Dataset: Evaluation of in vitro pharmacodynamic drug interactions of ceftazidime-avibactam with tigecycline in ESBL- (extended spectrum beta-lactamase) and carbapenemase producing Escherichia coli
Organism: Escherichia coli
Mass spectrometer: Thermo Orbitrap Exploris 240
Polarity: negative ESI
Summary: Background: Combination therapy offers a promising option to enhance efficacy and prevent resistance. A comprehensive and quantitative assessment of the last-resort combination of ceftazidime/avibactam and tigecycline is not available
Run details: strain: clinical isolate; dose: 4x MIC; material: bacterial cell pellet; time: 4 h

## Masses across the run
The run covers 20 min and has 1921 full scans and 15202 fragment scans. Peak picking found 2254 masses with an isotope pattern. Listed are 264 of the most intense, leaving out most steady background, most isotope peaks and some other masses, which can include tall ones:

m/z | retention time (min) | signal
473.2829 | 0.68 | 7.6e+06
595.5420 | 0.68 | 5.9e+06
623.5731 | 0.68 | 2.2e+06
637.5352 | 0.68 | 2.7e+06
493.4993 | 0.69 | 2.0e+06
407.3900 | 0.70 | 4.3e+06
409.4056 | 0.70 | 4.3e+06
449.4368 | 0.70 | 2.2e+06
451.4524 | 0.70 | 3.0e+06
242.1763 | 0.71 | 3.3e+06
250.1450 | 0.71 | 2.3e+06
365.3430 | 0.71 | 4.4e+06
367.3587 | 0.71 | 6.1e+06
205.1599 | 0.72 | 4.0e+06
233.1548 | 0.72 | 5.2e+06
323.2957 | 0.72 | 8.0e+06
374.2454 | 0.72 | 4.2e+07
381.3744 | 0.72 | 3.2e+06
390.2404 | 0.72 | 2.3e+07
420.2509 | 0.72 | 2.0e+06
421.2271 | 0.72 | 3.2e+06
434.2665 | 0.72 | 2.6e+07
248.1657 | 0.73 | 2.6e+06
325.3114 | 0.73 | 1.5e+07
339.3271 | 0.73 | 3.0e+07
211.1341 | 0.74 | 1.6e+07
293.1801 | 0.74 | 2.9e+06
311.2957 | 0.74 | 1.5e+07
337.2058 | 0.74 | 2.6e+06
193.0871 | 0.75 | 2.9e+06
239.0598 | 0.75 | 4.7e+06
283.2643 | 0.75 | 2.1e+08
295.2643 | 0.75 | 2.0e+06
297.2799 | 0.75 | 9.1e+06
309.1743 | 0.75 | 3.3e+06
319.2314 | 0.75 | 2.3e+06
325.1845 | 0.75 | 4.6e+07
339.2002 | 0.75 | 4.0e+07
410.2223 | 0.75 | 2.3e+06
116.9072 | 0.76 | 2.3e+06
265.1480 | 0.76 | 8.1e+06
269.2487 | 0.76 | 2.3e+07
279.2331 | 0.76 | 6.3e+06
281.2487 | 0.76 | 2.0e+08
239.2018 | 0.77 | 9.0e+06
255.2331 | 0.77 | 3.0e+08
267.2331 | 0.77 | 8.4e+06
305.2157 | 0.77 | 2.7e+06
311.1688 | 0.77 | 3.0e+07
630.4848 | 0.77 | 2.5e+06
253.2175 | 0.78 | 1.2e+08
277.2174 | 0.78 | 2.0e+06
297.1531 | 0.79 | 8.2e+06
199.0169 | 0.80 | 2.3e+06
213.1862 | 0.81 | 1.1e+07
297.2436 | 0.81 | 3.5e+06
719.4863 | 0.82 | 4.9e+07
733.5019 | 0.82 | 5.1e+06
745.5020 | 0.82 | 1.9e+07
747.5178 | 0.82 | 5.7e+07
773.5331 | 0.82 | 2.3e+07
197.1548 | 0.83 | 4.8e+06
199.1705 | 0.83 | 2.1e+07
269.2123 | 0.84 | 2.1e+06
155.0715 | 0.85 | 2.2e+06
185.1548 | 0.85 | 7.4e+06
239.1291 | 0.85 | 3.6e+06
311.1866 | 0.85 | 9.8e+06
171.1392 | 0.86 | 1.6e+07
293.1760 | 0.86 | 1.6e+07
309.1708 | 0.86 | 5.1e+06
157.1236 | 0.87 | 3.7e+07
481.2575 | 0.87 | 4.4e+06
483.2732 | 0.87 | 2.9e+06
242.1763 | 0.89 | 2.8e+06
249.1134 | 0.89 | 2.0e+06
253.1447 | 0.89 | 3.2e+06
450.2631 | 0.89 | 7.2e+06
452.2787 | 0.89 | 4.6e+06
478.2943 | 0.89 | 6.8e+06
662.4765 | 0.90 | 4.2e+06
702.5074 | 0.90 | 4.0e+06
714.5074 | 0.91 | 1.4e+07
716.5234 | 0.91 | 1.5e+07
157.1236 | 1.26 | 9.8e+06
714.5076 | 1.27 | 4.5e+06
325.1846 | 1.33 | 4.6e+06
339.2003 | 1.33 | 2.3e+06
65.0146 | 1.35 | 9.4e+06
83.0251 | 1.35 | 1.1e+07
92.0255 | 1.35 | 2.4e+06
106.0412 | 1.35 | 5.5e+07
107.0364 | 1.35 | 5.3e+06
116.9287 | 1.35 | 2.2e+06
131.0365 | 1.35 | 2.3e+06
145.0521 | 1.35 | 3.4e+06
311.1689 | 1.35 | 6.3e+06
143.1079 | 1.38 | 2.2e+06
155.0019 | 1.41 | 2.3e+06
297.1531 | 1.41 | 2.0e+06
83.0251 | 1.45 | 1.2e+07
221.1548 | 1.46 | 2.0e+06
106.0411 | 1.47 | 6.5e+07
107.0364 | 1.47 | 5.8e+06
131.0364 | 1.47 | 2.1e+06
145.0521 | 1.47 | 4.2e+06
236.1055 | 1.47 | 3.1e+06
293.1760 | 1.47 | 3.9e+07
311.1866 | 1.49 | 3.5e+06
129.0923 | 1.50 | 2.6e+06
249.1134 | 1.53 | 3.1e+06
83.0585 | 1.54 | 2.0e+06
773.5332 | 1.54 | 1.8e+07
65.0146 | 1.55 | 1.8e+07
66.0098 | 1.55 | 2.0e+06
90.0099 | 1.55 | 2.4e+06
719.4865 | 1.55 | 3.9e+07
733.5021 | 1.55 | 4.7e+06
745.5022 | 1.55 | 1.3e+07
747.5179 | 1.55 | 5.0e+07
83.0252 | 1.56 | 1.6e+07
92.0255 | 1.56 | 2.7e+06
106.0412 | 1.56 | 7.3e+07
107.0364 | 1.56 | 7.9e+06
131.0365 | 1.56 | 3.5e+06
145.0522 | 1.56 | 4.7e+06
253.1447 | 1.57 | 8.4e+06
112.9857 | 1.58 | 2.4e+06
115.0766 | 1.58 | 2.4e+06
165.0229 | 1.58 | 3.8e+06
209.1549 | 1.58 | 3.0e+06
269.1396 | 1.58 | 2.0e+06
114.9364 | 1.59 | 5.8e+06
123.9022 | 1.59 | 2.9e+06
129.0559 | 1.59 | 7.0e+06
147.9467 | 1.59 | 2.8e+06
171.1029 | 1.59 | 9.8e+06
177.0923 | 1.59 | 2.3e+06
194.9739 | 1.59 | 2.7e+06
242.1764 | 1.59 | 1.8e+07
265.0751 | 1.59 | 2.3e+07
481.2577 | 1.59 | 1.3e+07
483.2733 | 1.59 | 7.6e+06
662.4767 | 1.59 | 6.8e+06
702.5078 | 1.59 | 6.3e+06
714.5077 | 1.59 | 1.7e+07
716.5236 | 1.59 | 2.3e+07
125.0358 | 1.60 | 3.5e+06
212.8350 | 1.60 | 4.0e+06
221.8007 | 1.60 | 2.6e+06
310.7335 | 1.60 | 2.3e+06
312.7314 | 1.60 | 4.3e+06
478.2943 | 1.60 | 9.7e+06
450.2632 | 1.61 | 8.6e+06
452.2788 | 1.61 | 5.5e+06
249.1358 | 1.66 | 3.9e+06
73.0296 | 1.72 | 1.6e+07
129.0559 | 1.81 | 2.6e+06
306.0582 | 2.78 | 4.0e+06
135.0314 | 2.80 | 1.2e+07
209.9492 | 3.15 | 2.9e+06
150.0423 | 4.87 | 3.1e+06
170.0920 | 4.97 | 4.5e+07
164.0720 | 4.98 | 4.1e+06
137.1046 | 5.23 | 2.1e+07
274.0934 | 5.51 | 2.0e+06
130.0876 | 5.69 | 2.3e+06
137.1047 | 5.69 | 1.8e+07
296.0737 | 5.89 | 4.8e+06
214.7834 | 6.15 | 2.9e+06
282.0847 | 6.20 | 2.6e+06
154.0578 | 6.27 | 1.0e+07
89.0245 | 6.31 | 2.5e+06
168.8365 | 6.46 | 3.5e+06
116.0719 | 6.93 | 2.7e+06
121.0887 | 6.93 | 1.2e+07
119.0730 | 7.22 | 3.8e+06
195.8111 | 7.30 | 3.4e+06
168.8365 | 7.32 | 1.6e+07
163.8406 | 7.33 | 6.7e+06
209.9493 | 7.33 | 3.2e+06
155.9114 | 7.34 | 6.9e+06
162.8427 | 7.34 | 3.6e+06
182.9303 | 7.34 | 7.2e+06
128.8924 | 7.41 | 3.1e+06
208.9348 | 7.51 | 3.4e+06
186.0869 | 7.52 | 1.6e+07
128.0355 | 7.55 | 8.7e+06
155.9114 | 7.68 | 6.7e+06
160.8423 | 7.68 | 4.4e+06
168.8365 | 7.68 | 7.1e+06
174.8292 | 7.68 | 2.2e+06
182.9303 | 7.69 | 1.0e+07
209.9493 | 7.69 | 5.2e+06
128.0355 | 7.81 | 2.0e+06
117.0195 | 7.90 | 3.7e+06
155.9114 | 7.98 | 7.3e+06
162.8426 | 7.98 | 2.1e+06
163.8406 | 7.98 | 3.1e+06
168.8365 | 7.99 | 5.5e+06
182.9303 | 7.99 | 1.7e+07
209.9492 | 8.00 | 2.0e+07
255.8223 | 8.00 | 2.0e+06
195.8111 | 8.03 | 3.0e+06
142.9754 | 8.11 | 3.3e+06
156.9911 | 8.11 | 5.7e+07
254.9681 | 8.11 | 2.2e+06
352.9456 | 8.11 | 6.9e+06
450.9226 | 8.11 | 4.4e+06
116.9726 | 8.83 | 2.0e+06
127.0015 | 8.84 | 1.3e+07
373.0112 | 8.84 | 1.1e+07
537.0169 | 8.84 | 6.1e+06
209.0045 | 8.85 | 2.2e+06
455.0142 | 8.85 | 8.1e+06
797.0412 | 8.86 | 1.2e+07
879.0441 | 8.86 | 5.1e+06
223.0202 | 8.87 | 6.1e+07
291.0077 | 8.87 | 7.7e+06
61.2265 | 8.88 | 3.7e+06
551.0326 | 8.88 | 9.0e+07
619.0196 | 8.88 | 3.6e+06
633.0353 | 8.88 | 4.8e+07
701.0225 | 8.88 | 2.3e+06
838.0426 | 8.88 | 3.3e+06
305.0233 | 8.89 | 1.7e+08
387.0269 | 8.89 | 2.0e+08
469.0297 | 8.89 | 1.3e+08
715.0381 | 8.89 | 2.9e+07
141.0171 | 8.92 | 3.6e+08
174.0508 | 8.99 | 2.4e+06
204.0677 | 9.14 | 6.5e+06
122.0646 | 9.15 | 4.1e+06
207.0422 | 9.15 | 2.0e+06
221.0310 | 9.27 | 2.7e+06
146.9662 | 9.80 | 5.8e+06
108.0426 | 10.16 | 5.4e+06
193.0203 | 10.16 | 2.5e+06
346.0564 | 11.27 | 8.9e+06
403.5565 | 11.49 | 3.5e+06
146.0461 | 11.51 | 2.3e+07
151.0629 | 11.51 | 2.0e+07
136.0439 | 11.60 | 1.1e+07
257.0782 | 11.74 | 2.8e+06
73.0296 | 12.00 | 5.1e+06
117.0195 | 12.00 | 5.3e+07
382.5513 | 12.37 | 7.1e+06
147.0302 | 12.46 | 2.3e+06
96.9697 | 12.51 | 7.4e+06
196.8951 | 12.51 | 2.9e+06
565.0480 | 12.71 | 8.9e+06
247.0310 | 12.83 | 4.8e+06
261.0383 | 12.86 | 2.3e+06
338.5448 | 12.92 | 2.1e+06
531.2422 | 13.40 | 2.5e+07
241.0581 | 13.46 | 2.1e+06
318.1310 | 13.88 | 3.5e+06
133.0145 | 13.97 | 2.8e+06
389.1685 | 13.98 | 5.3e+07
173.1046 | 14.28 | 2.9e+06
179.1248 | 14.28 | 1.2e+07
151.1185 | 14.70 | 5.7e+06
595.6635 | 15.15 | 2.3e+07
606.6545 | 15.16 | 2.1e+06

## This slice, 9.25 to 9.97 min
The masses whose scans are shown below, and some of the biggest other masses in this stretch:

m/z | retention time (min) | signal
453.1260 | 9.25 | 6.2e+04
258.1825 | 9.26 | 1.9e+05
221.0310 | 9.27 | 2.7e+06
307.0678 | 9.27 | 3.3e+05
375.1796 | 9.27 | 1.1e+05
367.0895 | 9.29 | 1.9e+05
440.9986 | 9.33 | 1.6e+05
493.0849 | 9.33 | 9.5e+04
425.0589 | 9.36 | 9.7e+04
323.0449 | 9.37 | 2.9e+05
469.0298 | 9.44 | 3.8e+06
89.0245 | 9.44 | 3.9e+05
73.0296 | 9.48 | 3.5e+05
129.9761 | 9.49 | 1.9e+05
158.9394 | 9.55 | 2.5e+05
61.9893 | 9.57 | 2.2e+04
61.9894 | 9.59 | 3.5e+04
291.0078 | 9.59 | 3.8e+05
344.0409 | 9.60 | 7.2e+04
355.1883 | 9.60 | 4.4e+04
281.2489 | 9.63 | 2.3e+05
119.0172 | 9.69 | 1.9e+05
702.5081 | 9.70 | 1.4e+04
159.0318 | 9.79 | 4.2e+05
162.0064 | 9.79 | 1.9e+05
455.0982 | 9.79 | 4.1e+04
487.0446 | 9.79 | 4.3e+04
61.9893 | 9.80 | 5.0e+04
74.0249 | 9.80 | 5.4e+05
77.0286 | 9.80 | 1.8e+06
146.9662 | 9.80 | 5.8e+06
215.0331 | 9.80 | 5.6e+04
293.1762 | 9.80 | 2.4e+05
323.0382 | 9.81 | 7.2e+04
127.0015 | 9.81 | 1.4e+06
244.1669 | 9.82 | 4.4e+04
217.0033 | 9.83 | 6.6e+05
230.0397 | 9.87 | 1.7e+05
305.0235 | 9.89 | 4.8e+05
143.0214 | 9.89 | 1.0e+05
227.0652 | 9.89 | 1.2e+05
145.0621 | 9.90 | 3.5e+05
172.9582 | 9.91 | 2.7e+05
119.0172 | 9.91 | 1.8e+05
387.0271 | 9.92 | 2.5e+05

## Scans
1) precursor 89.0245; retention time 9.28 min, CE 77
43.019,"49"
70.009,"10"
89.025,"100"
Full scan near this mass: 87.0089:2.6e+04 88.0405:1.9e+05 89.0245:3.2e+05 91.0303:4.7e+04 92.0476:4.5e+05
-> Ion formula C3H5O3-; adduct and structure open. A better scan would help confirm this. (p = 0.98)

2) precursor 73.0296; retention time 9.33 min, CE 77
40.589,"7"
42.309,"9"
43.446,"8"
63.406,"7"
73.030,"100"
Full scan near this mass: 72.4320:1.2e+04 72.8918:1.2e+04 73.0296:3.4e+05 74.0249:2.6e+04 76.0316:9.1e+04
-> Best ion formula, uncertain: C3H5O2-. A better scan would help confirm this.

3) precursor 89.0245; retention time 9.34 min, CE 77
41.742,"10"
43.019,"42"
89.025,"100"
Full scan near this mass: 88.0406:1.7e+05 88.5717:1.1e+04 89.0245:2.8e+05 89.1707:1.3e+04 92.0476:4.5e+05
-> Ion formula C3H5O3-; adduct and structure open. A better scan would help confirm this. (p = 0.98)

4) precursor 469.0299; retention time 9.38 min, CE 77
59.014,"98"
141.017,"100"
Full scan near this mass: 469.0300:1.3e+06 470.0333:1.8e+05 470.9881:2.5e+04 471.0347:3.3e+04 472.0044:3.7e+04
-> Probably not a sample metabolite as such: salt cluster ion, C12H18O12Na5-. A better scan would help confirm this. (p = 0.71)

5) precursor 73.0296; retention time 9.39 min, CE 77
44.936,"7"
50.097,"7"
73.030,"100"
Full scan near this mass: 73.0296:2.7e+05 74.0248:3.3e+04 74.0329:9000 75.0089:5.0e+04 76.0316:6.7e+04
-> Ion formula C3H5O2-; adduct and structure open. A better scan would help confirm this.

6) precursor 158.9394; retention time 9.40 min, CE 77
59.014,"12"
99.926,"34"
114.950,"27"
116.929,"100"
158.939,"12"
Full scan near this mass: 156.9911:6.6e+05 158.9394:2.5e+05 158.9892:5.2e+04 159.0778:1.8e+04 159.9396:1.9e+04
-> Likely inorganic or metal-containing ion. (p = 0.80)

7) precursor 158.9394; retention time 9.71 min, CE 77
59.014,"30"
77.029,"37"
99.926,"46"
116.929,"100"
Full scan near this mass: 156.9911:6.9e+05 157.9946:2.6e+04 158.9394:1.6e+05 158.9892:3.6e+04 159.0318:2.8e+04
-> Likely inorganic or metal-containing ion. A better scan would help confirm this. (p = 0.78)

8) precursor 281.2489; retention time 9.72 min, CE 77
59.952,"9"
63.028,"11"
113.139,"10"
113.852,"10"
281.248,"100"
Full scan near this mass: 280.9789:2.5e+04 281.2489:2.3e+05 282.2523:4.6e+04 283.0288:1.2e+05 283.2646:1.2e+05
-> Ion formula C18H33O2-; adduct and structure open.

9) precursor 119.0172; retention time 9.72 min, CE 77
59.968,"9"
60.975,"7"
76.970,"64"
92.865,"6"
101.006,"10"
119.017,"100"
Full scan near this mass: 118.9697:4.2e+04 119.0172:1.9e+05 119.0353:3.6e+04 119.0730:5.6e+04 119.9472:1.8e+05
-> Fragment formulas: 101.006 C4H5OS-, 76.970 CHO2S-, 60.975 CHOS-. Best ion formula, uncertain: C4H7O2S-. (p = 0.51) Class: Sulfonyls.

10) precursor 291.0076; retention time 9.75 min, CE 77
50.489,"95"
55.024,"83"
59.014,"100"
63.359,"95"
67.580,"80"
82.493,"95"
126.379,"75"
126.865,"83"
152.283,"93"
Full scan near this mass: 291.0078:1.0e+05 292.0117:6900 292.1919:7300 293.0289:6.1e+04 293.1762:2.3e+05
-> Ion formula C7H14Cl2N2O4P-; adduct and structure open. Some main peaks are unassigned, so the spectrum may be mixed.

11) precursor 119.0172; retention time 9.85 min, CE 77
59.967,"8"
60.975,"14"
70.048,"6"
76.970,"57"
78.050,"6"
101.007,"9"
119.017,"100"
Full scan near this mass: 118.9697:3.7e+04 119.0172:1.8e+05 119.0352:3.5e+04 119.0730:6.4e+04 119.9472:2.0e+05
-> Best ion formula, uncertain: C4H7O2S-. (p = 0.51) Class: Sulfonyls.

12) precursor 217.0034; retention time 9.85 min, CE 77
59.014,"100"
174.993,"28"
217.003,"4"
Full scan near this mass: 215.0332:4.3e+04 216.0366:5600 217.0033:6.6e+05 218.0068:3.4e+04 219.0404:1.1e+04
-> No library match. Formula candidates: C4H11O6P2-, score 0.43; C5H5N4O4S-, score 0.09. Losses from the precursor: C2H2O to 174.993.

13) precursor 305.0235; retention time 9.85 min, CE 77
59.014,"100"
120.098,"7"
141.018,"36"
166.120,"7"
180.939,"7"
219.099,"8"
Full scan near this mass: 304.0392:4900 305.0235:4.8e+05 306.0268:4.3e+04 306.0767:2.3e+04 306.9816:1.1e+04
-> Probably not a sample metabolite as such: salt cluster ion, C8H12O8Na3-. A better scan would help confirm this. (p = 0.95)

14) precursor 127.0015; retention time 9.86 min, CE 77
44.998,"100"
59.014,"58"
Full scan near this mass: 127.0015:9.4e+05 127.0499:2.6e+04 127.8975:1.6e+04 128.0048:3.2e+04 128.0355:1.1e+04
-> Probably not a sample metabolite as such: salt cluster ion, C3H4O4Na-. (p = 0.97)

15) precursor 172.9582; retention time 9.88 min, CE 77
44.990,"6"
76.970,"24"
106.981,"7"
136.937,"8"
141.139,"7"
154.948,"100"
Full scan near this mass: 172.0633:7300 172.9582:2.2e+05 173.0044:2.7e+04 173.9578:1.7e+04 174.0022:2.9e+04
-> Ion formula C2H5O5S2-; adduct and structure open. A better scan would help confirm this. (p = 0.93)

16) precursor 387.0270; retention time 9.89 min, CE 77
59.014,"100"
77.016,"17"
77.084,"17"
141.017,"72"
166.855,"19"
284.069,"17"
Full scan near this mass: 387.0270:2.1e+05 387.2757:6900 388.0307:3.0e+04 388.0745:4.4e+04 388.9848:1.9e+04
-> Probably not a sample metabolite as such: salt cluster ion, C10H15O10Na4-. A better scan would help confirm this. (p = 0.82)

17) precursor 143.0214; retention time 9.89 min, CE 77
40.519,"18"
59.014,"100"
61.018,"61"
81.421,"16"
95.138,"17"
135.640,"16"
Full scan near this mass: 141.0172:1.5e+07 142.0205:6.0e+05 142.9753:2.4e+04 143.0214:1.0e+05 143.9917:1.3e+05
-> Best ion formula, uncertain: C3H3N4O3-.

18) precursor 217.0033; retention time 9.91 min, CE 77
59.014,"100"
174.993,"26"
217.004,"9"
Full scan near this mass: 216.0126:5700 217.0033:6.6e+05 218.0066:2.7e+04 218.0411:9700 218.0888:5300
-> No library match. Formula candidates: C4H11O6P2-, score 0.35. Losses from the precursor: C2H2O to 174.993.

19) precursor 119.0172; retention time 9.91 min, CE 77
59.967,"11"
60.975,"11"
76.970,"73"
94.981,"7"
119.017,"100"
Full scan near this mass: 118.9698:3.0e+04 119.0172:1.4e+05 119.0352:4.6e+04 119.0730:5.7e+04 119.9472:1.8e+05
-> Assigned product ions: 76.970 CHO2S-, 60.975 CHOS-. Best ion formula, uncertain: C4H7O2S-. (p = 0.51) Class: Sulfonyls. The spectrum may be mixed.

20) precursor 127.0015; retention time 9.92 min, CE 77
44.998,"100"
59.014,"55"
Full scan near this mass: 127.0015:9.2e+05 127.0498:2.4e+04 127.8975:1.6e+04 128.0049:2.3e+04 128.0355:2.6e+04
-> Probably not a sample metabolite as such: salt cluster ion, C3H4O4Na-. (p = 0.97)

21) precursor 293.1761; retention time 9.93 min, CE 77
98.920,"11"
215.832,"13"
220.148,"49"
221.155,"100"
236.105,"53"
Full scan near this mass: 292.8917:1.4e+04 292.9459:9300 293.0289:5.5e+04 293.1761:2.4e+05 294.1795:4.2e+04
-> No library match. Formula candidates: C17H25O4-, score 0.90. If right, neutral C15H22O2, [M+CH3COO]-.

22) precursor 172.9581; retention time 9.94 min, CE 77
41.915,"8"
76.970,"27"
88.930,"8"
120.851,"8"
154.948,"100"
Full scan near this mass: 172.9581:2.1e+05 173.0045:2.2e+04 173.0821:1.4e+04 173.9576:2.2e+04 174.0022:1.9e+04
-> Ion formula C2H5O5S2-; adduct and structure open. A better scan would help confirm this. (p = 0.96)

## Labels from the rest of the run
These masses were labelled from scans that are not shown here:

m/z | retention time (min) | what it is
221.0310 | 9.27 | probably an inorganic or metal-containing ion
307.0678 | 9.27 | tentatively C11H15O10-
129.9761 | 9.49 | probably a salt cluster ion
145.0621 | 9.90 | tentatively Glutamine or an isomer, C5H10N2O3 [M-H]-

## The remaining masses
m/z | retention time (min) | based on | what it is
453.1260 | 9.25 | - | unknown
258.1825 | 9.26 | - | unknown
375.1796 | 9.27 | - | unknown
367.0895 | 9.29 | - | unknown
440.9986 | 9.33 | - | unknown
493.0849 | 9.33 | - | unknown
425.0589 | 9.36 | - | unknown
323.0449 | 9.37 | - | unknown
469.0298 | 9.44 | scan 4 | probably a salt cluster ion
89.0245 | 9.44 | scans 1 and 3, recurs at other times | probably C3H5O3- (perhaps background, or a peak's tail)
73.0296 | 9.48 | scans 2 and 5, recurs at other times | tentatively C3H5O2- (perhaps background, or a peak's tail)
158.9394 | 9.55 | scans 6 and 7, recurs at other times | probably an inorganic or metal-containing ion (perhaps background, or a peak's tail)
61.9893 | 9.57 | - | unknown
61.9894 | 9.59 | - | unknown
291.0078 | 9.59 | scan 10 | probably C7H14Cl2N2O4P- (the spectrum may be mixed)
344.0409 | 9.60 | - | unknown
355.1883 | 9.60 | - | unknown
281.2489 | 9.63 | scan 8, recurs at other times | probably C18H33O2- (perhaps background, or a peak's tail)
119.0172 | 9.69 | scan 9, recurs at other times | tentatively C4H7O2S- (perhaps background, or a peak's tail)
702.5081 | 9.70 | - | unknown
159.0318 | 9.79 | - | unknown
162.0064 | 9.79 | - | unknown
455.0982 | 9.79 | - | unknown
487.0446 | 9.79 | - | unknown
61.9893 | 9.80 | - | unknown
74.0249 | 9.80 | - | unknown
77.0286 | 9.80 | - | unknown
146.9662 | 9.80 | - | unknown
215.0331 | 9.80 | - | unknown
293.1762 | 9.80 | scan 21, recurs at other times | unknown (perhaps background, or a peak's tail)
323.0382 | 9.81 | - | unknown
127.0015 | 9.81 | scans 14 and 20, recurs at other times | probably a salt cluster ion (perhaps background, or a peak's tail)
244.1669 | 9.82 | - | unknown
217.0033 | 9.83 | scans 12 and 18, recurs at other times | unknown (perhaps background, or a peak's tail)
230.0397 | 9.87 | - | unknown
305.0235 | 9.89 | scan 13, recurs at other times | probably a salt cluster ion (perhaps background, or a peak's tail)
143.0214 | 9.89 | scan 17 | tentatively C3H3N4O3-
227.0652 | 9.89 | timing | probably [M-H+CH3COONa]- of the molecule that gives 145.0621 (tentatively Glutamine or an isomer)
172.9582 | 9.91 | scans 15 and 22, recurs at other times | probably C2H5O5S2- (perhaps background, or a peak's tail)
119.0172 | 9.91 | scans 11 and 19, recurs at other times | tentatively C4H7O2S- (perhaps background, or a peak's tail)
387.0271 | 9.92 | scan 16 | probably a salt cluster ion

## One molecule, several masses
- At 9.90 min, 2 masses probably come from one molecule, tentatively Glutamine or an isomer (C5H10N2O3): 145.0621 [M-H]- and 227.0652 [M-H+CH3COONa]-.